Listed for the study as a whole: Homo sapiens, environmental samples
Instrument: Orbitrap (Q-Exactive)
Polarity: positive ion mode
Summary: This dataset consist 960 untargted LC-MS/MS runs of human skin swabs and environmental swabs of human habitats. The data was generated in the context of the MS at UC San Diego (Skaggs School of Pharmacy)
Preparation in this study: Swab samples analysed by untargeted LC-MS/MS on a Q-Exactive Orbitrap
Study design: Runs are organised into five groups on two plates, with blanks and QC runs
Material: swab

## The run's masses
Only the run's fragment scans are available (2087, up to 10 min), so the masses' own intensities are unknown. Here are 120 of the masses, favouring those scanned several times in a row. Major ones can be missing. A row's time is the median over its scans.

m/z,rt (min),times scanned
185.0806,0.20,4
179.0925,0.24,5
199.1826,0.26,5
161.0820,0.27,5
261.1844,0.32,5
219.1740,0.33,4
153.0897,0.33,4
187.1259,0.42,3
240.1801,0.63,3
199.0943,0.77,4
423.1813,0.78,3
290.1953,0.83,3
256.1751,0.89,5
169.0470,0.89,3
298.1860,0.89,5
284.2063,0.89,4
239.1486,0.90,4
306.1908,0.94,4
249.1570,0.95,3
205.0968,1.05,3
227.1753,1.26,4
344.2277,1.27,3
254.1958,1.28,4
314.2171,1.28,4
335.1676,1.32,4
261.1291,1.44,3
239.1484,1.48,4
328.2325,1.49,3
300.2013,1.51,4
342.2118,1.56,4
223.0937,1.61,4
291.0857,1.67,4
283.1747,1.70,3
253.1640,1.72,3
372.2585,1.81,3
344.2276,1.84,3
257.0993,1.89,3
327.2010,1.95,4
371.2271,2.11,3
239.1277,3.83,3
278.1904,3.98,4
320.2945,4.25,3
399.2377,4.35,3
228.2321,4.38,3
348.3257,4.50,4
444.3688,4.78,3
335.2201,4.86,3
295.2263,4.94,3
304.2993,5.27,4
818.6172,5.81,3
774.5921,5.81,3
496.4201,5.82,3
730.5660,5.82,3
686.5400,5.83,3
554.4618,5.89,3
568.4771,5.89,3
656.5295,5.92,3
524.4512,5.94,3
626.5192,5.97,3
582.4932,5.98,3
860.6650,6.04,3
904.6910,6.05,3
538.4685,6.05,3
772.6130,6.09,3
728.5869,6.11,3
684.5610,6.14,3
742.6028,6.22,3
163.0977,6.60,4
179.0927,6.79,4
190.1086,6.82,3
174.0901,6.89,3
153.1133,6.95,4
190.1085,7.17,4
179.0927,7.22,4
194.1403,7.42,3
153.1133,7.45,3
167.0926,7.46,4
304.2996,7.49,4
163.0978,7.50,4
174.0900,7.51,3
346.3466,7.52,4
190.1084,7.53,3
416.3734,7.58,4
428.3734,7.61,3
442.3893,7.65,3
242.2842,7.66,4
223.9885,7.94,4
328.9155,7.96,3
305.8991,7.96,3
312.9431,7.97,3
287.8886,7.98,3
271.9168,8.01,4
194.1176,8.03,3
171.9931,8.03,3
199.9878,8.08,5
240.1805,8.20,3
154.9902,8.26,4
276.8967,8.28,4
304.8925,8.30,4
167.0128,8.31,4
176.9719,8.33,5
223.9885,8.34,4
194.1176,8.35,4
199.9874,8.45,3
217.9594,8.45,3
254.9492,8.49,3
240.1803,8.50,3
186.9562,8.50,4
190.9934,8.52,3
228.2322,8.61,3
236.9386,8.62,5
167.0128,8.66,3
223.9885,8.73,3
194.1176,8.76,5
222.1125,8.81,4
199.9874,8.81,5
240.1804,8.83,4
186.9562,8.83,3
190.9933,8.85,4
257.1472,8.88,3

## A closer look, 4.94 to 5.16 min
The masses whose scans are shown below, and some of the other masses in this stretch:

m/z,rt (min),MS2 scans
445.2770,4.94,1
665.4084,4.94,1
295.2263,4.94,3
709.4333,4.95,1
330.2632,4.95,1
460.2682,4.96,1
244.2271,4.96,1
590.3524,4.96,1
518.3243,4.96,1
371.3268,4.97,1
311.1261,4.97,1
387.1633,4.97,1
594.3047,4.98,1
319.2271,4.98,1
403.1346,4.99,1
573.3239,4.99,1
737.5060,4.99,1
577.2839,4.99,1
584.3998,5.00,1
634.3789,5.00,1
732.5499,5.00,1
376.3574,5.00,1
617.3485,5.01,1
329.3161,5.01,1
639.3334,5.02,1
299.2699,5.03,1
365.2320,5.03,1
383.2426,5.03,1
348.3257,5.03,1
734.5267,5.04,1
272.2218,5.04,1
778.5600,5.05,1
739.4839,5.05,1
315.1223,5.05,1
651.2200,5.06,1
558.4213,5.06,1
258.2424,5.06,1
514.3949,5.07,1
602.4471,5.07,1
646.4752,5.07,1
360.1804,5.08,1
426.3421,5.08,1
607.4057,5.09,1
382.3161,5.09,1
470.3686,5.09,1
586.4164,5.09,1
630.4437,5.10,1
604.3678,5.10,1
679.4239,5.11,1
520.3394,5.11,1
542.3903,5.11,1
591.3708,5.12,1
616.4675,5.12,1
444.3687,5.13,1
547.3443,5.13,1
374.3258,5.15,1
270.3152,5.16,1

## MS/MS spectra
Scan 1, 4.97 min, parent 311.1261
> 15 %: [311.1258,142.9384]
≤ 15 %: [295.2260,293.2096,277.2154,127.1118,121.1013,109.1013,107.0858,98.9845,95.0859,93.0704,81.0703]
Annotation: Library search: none. Formula: undetermined. Fragments with one fitting formula: 127.1118 C8H15O+, 95.0859 C7H11+, 81.0703 C6H9+.

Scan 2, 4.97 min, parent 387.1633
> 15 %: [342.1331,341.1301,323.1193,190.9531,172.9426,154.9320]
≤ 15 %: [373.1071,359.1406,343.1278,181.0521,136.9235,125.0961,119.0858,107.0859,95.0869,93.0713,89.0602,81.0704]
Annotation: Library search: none. Formula: undetermined. Fragments with one fitting formula: 125.0961 C8H13O+, 119.0858 C9H11+, 107.0859 C8H11+, 89.0602 C4H9O2+, 81.0704 C6H9+.

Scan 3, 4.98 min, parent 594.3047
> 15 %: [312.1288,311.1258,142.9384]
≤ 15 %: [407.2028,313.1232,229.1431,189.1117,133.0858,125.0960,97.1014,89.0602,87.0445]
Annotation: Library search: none. Formula: undetermined. Fragments with one fitting formula: 89.0602 C4H9O2+.

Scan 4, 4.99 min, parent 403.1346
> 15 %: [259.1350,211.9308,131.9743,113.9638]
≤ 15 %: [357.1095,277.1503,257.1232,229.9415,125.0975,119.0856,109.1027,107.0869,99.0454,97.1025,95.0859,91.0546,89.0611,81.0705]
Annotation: Probably not a sample metabolite as such: iron adduct ion, FeC16H31N2O4S+. This scan alone may not settle the call. (p = 0.81)

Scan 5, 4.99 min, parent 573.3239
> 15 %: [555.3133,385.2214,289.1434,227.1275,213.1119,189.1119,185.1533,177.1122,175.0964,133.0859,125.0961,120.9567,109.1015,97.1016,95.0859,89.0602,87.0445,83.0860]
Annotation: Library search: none. Formula candidates: C27H50NaO11+, score 0.64. If right, neutral C27H50O11, [M+Na]+. Under C27H50NaO11+: peaks explained: 555.3133 C27H48NaO10+, 289.1434 C17H21O4+, 227.1275 C12H19O4+, 213.1119 C11H17O4+, 189.1119 C9H17O4+, 185.1533 C11H21O2+, 175.0964 C8H15O4+, 125.0961 C8H13O+, 109.1015 C8H13+, 97.1016 C7H13+, 95.0859 C7H11+, 89.0602 C4H9O2+, 87.0445 C4H7O2+, 83.0860 C6H11+.

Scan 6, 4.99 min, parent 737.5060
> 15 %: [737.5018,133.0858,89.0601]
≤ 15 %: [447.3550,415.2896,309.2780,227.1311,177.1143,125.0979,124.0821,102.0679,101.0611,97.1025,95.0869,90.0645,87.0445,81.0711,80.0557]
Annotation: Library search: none. Formula: undetermined. Fragments with one fitting formula: 89.0601 C4H9O2+, 87.0445 C4H7O2+. Often a marker: 89.0601 (polyethylene glycol unit); isomers are possible.

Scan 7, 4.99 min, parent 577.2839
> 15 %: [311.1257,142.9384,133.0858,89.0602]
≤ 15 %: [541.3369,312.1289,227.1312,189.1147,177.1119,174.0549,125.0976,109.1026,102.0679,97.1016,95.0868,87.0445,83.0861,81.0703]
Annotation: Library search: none. Formula: undetermined. Fragments with one fitting formula: 97.1016 C7H13+, 89.0602 C4H9O2+, 87.0445 C4H7O2+. Often a marker: 89.0602 (polyethylene glycol unit); isomers are possible.

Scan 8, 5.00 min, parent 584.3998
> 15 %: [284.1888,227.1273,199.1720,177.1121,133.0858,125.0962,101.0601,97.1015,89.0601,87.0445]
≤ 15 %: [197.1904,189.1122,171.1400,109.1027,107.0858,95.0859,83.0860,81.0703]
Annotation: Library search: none. Formula: undetermined. Fragments with one fitting formula: 125.0962 C8H13O+, 107.0858 C8H11+, 101.0601 C5H9O2+, 97.1015 C7H13+, 95.0859 C7H11+, 89.0601 C4H9O2+, 87.0445 C4H7O2+, 83.0860 C6H11+, 81.0703 C6H9+. Often a marker: 89.0601 (polyethylene glycol unit); isomers are possible.

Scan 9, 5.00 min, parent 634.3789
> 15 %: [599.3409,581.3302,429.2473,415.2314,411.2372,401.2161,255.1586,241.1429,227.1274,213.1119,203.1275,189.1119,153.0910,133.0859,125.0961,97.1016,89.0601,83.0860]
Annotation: Best ion formula, uncertain: C31H56NO12+.
Assigned peaks: 83.0860 C6H11+; 89.0601 C4H9O2+; 97.1016 C7H13+; 125.0961 C8H13O+; 153.0910 C9H13O2+; 189.1119 C9H17O4+; 203.1275 C10H19O4+; 213.1119 C11H17O4+; 227.1274 C12H19O4+; 255.1586 C14H23O4+; 411.2372 C22H35O7+

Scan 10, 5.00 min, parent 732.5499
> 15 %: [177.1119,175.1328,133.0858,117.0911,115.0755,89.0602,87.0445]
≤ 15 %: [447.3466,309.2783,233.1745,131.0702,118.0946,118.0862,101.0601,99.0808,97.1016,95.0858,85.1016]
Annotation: Tentatively PPG (12), CC(O)COC(C)COC(C)COC(C)COC(C)COC(C)COC(C)COC(C)COC(C)COC(C)COC(C)COC(C)CO (C36H74O13, [M+NH4]+). (p = 0.66). Likely class: Organooxygen compounds.
Assigned peaks: 85.1016 C6H13+; 87.0445 C4H7O2+; 89.0602 C4H9O2+; 95.0858 C7H11+; 97.1016 C7H13+; 99.0808 C6H11O+; 101.0601 C5H9O2+; 115.0755 C6H11O2+; 117.0911 C6H13O2+; 131.0702 C6H11O3+; 175.1328 C9H19O3+; 233.1745 C12H25O4+; 309.2783 C20H37O2+
Candidates for C36H74O13 [M+NH4]+, with the chance of each: PPG (12), CC(O)COC(C)COC(C)COC(C)COC(C)COC(C)COC(C)COC(C)COC(C)COC(C)COC(C)COC(C)CO (0.66); OCCCOCCCOCCCOCCCOCCCOCCCOCCCOCCCOCCCOCCCOCCCOCCCO (0.05); something else (0.29)

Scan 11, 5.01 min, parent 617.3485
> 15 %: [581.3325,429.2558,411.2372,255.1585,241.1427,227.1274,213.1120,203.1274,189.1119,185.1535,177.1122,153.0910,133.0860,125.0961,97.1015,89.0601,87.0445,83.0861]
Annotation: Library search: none. Formula: undetermined. Fragments with one fitting formula: 125.0961 C8H13O+, 97.1015 C7H13+, 89.0601 C4H9O2+, 87.0445 C4H7O2+, 83.0861 C6H11+. Often a marker: 89.0601 (polyethylene glycol unit); isomers are possible.

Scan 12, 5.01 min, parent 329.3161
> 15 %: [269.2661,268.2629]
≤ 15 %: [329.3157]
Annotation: Ion formula C19H41N2O2+; adduct and structure open.

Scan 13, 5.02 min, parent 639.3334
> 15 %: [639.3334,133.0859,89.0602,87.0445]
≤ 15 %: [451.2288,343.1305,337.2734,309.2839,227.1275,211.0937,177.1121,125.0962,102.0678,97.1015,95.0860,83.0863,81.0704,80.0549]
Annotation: Best ion formula, uncertain: C31H52NaO12+. (p = 0.62).
Assigned peaks: 81.0704 C6H9+; 83.0863 C6H11+; 87.0445 C4H7O2+; 89.0602 C4H9O2+; 95.0860 C7H11+; 97.1015 C7H13+; 125.0962 C8H13O+; 211.0937 C9H16NaO4+; 227.1275 C12H19O4+; 337.2734 C21H37O3+; 639.3334 C31H52NaO12+ precursor

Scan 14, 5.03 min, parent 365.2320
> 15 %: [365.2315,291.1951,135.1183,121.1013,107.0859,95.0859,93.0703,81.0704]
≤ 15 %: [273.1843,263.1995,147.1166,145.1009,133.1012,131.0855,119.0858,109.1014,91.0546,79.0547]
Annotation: Ion formula C21H33O5+; adduct and structure open. This scan alone may not settle the call. (p = 0.94).
Assigned peaks: 79.0547 C6H7+; 81.0704 C6H9+; 91.0546 C7H7+; 93.0703 C7H9+; 95.0859 C7H11+; 107.0859 C8H11+; 109.1014 C8H13+; 119.0858 C9H11+; 121.1013 C9H13+; 131.0855 C10H11+; 145.1009 C11H13+; 147.1166 C11H15+; 291.1951 C18H27O3+ loss of C3H6O2; 365.2315 C21H33O5+ precursor

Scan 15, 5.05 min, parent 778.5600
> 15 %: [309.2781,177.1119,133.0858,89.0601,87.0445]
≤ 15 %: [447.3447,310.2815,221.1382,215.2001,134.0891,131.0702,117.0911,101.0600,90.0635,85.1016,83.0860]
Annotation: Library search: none. Formula: undetermined. Fragments with one fitting formula: 117.0911 C6H13O2+, 89.0601 C4H9O2+, 87.0445 C4H7O2+, 85.1016 C6H13+. Often a marker: 89.0601 (polyethylene glycol unit); isomers are possible.

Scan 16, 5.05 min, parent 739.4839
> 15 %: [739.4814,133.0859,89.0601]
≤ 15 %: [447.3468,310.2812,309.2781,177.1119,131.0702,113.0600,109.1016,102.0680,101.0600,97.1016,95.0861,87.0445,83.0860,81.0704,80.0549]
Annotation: Ion C35H72NaO14+, likely [M+Na]+ of C35H72O14; structure open. Another ion of the same compound would help confirm this. (p = 0.77).
Assigned peaks: 81.0704 C6H9+; 83.0860 C6H11+; 87.0445 C4H7O2+; 89.0601 C4H9O2+; 95.0861 C7H11+; 97.1016 C7H13+; 101.0600 C5H9O2+; 109.1016 C8H13+; 113.0600 C6H9O2+; 131.0702 C6H11O3+; 309.2781 C18H38NaO2+; 739.4814 C35H72NaO14+ precursor

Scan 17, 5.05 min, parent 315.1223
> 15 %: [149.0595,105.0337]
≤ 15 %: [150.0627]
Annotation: [M+H]+ of C18H18O5; probably Diethylene glycol dibenzoate, O=C(OCCOCCOC(=O)c1ccccc1)c1ccccc1 or a near isomer. (p = 0.89).
Assigned peaks: 105.0337 C7H5O+; 149.0595 C9H9O2+
Candidates for C18H18O5 [M+H]+, with the chance of each: Diethylene glycol dibenzoate, O=C(OCCOCCOC(=O)c1ccccc1)c1ccccc1 (0.42); something else (0.58)

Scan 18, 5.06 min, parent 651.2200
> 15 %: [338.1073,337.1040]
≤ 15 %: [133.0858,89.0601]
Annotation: Elutes with scan 17, and the two masses fit one molecule, C18H18O5, as [M+H]+ there and [2M+Na]+ here. So this ion is probably C36H36NaO10+.
Assigned peaks: 337.1040 C18H18NaO5+

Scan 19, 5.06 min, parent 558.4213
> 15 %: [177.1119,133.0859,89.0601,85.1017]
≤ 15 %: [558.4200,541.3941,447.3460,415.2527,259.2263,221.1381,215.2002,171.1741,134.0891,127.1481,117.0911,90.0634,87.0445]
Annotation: Tentatively CCCCCCCCCOCCOCCOCCOCCOCCOCCOCCOCCOCCO (C27H56O10, [M+NH4]+). (p = 0.70). Likely class: Organooxygen compounds.
Assigned peaks: 85.1017 C6H13+; 87.0445 C4H7O2+; 89.0601 C4H9O2+; 117.0911 C6H13O2+; 171.1741 C11H23O+; 215.2002 C13H27O2+; 259.2263 C15H31O3+; 541.3941 C27H57O10+ loss of NH3; 558.4200 C27H60NO10+ precursor
Candidates for C27H56O10 [M+NH4]+, with the chance of each: CCCCCCCCCOCCOCCOCCOCCOCCOCCOCCOCCOCCO (0.70); something else (0.30)

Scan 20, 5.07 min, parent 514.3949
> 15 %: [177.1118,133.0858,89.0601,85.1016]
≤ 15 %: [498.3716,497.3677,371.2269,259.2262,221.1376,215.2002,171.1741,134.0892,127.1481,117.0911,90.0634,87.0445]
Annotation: Tentatively CCCCCCCCCOCCOCCOCCOCCOCCOCCOCCOCCO (C25H52O9, [M+NH4]+). (p = 0.65).
Assigned peaks: 85.1016 C6H13+; 87.0445 C4H7O2+; 89.0601 C4H9O2+; 117.0911 C6H13O2+; 171.1741 C11H23O+; 215.2002 C13H27O2+; 371.2269 C16H35O9+; 497.3677 C25H53O9+ loss of NH3
Candidates for C25H52O9 [M+NH4]+, with the chance of each: CCCCCCCCCOCCOCCOCCOCCOCCOCCOCCOCCO (0.65); something else (0.35)

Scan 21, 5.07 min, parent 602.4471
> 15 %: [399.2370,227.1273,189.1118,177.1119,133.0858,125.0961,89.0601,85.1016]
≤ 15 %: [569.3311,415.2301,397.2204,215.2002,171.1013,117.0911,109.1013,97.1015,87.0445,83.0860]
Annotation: Best ion formula, uncertain: C29H64NO11+. (p = 0.63).
Assigned peaks: 83.0860 C6H11+; 85.1016 C6H13+; 87.0445 C4H7O2+; 89.0601 C4H9O2+; 97.1015 C7H13+; 109.1013 C8H13+; 117.0911 C6H13O2+; 125.0961 C8H13O+; 171.1013 C9H15O3+; 189.1118 C9H17O4+; 215.2002 C13H27O2+; 227.1273 C12H19O4+
Candidates for C29H60O11 [M+NH4]+, with the chance of each: CCCCCCCCCOCCOCCOCCOCCOCCOCCOCCOCCOCCOCCO (0.38); something else (0.62)

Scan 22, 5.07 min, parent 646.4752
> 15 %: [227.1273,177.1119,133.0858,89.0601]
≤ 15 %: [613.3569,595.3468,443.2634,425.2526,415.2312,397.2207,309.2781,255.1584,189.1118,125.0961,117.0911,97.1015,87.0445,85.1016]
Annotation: [M+NH4]+ of C31H64O12; a weak lead is CCCCCCCCCOCCOCCOCCOCCOCCOCCOCCOCCOCCOCCOCCO or something close to it. (p = 0.50).
Assigned peaks: 85.1016 C6H13+; 87.0445 C4H7O2+; 89.0601 C4H9O2+; 97.1015 C7H13+; 117.0911 C6H13O2+; 125.0961 C8H13O+; 189.1118 C9H17O4+; 227.1273 C12H19O4+
Candidates for C31H64O12 [M+NH4]+, with the chance of each: CCCCCCCCCOCCOCCOCCOCCOCCOCCOCCOCCOCCOCCOCCO (0.36); something else (0.64)

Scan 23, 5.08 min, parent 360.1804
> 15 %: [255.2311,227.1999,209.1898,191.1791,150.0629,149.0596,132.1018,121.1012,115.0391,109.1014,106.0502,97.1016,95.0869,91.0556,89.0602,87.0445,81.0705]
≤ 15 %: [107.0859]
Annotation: Ion C20H26NO5+, likely [M+H]+ of C20H25NO5; structure open. (p = 0.78).
Assigned peaks: 81.0705 C6H9+; 87.0445 C4H7O2+; 97.1016 C7H13+; 106.0502 C3H8NO3+; 107.0859 C8H11+; 109.1014 C8H13+; 115.0391 C5H7O3+; 121.1012 C9H13+; 132.1018 C6H14NO2+; 149.0596 C9H9O2+; 191.1791 C14H23+

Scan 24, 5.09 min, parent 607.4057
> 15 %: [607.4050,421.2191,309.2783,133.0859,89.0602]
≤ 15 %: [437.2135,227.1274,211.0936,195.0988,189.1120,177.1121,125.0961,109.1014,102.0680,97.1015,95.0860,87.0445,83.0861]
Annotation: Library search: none. Formula: undetermined. Fragments with one fitting formula: 125.0961 C8H13O+, 109.1014 C8H13+, 97.1015 C7H13+, 95.0860 C7H11+, 89.0602 C4H9O2+, 87.0445 C4H7O2+, 83.0861 C6H11+. Often a marker: 89.0602 (polyethylene glycol unit); isomers are possible.

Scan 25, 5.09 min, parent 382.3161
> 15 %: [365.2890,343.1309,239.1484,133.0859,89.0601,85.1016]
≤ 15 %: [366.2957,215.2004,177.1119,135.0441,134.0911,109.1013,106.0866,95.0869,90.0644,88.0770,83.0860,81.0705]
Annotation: [M+NH4]+ of C19H40O6; a weak lead is 3,6,9,12,15-Pentaoxatetracosan-1-ol, CCCCCCCCCOCCOCCOCCOCCOCCO or something close to it. (p = 0.50).
Assigned peaks: 81.0705 C6H9+; 85.1016 C6H13+; 89.0601 C4H9O2+; 109.1013 C8H13+; 239.1484 C10H23O6+; 365.2890 C19H41O6+ loss of NH3
Candidates for C19H40O6 [M+NH4]+, with the chance of each: 3,6,9,12,15-Pentaoxatetracosan-1-ol, CCCCCCCCCOCCOCCOCCOCCOCCO (0.32); something else (0.68)

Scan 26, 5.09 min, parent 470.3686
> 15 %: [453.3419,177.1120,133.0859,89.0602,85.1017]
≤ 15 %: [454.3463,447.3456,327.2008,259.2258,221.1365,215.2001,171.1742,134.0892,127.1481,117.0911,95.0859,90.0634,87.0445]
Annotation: Tentatively CCCCCCCCCOCCOCCOCCOCCOCCOCCOCCO (C23H48O8, [M+NH4]+). (p = 0.61).
Assigned peaks: 85.1017 C6H13+; 87.0445 C4H7O2+; 89.0602 C4H9O2+; 117.0911 C6H13O2+; 171.1742 C11H23O+; 215.2001 C13H27O2+; 327.2008 C14H31O8+; 453.3419 C23H49O8+ loss of NH3
Candidates for C23H48O8 [M+NH4]+, with the chance of each: CCCCCCCCCOCCOCCOCCOCCOCCOCCOCCO (0.61); something else (0.39)

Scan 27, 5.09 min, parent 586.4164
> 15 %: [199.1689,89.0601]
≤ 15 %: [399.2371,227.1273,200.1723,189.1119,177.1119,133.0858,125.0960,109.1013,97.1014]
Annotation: [M+NH4]+ of C28H56O11, probably CCCCCCCCCC(=O)OCCOCCOCCOCCOCCOCCOCCOCCOCCO. (p = 0.74). Likely class: Fatty Acyls.
Assigned peaks: 89.0601 C4H9O2+; 97.1014 C7H13+; 125.0960 C8H13O+; 189.1119 C9H17O4+; 199.1689 C12H23O2+; 227.1273 C12H19O4+
Candidates for C28H56O11 [M+NH4]+, with the chance of each: CCCCCCCCCC(=O)OCCOCCOCCOCCOCCOCCOCCOCCOCCO (0.74); something else (0.26)

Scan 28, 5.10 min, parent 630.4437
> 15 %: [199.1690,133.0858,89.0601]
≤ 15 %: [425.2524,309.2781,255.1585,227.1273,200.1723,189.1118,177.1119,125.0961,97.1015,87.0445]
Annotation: Tentatively CCCCCCCCCC(=O)OCCOCCOCCOCCOCCOCCOCCOCCOCCOCCO (C30H60O12, [M+NH4]+). (p = 0.60).
Assigned peaks: 87.0445 C4H7O2+; 89.0601 C4H9O2+; 125.0961 C8H13O+; 189.1118 C9H17O4+; 199.1690 C12H23O2+; 227.1273 C12H19O4+
Candidates for C30H60O12 [M+NH4]+, with the chance of each: CCCCCCCCCC(=O)OCCOCCOCCOCCOCCOCCOCCOCCOCCOCCO (0.60); something else (0.40)

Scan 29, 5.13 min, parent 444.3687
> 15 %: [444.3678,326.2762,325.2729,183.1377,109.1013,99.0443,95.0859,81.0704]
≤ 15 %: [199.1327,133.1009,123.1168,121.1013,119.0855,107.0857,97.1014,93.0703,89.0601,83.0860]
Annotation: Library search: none. Formula: undetermined. Fragments with one fitting formula: 123.1168 C9H15+, 121.1013 C9H13+, 119.0855 C9H11+, 109.1013 C8H13+, 107.0857 C8H11+, 99.0443 C5H7O2+, 97.1014 C7H13+, 95.0859 C7H11+, 93.0703 C7H9+, 89.0601 C4H9O2+, 83.0860 C6H11+, 81.0704 C6H9+.

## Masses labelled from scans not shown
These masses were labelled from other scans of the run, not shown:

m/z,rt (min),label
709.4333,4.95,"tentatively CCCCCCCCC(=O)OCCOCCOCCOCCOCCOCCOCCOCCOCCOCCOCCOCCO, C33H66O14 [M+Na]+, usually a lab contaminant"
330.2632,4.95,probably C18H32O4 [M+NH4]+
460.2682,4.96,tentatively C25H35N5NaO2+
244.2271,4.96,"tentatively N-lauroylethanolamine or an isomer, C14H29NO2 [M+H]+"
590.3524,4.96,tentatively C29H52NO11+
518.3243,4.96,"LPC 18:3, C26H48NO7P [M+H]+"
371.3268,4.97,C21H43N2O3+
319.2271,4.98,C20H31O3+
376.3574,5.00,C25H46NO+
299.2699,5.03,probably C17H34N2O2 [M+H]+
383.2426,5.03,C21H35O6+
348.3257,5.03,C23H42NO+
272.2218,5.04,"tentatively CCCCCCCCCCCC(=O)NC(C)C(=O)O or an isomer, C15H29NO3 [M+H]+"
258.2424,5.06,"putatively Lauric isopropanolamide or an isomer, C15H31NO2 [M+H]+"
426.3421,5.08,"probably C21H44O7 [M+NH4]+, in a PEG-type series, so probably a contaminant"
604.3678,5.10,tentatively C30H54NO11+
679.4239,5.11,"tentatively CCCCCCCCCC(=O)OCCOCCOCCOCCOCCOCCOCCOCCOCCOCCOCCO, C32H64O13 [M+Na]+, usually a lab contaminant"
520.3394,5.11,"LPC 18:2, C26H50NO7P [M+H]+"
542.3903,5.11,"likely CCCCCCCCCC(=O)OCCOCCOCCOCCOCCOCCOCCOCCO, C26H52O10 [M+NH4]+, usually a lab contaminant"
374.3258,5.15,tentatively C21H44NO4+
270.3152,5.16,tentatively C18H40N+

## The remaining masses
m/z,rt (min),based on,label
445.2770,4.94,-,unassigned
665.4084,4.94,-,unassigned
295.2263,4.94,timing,probably [M+H-H2O]+ of the molecule that gives 330.2632 (C18H32O4)
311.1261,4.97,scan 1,unassigned
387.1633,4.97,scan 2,unassigned
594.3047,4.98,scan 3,unassigned
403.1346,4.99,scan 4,probably an iron adduct ion
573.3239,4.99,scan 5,unassigned
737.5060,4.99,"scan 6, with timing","probably [M+Na]+ of the molecule that gives 732.5499 (tentatively PPG (12)), usually a lab contaminant"
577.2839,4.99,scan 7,unassigned
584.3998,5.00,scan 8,unassigned
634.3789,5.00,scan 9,tentatively C31H56NO12+
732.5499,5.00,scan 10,"tentatively PPG (12), C36H74O13 [M+NH4]+, usually a lab contaminant"
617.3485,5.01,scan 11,unassigned
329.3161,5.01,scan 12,probably C19H41N2O2+
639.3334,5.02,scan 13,tentatively C31H52NaO12+
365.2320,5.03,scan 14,probably C21H33O5+
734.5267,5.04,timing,probably [M+NH4]+ of the molecule that gives 739.4839 (C35H72O14)
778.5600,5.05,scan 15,unassigned
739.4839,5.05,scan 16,probably C35H72O14 [M+Na]+
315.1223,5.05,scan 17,"likely Diethylene glycol dibenzoate or an isomer, C18H18O5 [M+H]+, usually a lab contaminant"
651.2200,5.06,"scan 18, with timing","probably [2M+Na]+ of the molecule that gives 315.1223 (likely Diethylene glycol dibenzoate or an isomer), usually a lab contaminant"
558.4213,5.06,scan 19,"tentatively CCCCCCCCCOCCOCCOCCOCCOCCOCCOCCOCCOCCO, C27H56O10 [M+NH4]+, usually a lab contaminant"
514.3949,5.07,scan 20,"tentatively CCCCCCCCCOCCOCCOCCOCCOCCOCCOCCOCCO, C25H52O9 [M+NH4]+, usually a lab contaminant"
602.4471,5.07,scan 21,"tentatively C29H64NO11+, in a PEG-type series, so probably a contaminant"
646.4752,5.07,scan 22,"tentatively CCCCCCCCCOCCOCCOCCOCCOCCOCCOCCOCCOCCOCCOCCO or an isomer, C31H64O12 [M+NH4]+, usually a lab contaminant"
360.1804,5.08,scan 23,probably C20H25NO5 [M+H]+
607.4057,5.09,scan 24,unassigned
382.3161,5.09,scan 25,"tentatively 3,6,9,12,15-Pentaoxatetracosan-1-ol or an isomer, C19H40O6 [M+NH4]+, usually a lab contaminant"
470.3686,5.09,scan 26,"tentatively CCCCCCCCCOCCOCCOCCOCCOCCOCCOCCO, C23H48O8 [M+NH4]+, usually a lab contaminant"
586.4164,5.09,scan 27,"likely CCCCCCCCCC(=O)OCCOCCOCCOCCOCCOCCOCCOCCOCCO, C28H56O11 [M+NH4]+, usually a lab contaminant"
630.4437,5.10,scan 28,"tentatively CCCCCCCCCC(=O)OCCOCCOCCOCCOCCOCCOCCOCCOCCOCCO, C30H60O12 [M+NH4]+, usually a lab contaminant"
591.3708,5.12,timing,"probably [M+Na]+ of the molecule that gives 586.4164 (likely CCCCCCCCCC(=O)OCCOCCOCCOCCOCCOCCOCCOCCOCCO), usually a lab contaminant"
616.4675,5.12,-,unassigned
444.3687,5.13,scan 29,unassigned
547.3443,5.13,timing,"probably [M+Na]+ of the molecule that gives 542.3903 (likely CCCCCCCCCC(=O)OCCOCCOCCOCCOCCOCCOCCOCCO), usually a lab contaminant"

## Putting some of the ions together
- At 4.95 min, 2 masses probably come from one molecule, C18H32O4: 330.2632 [M+NH4]+ and 295.2263 [M+H-H2O]+.
- At 5.00 min, 2 masses probably come from one molecule, tentatively PPG (12) (C36H74O13), usually a lab contaminant: 732.5499 [M+NH4]+ and 737.5060 [M+Na]+.
- At 5.05 min, 2 masses probably come from one molecule, C35H72O14: 739.4839 [M+Na]+ and 734.5267 [M+NH4]+.
- At 5.05 min, 2 masses probably come from one molecule, likely Diethylene glycol dibenzoate or an isomer (C18H18O5), usually a lab contaminant: 315.1223 [M+H]+ and 651.2200 [2M+Na]+.
- At 5.09 min, 2 masses probably come from one molecule, likely CCCCCCCCCC(=O)OCCOCCOCCOCCOCCOCCOCCOCCOCCO (C28H56O11), usually a lab contaminant: 586.4164 [M+NH4]+ and 591.3708 [M+Na]+.
- At 5.11 min, 2 masses probably come from one molecule, likely CCCCCCCCCC(=O)OCCOCCOCCOCCOCCOCCOCCOCCO (C26H52O10), usually a lab contaminant: 542.3903 [M+NH4]+ and 547.3443 [M+Na]+.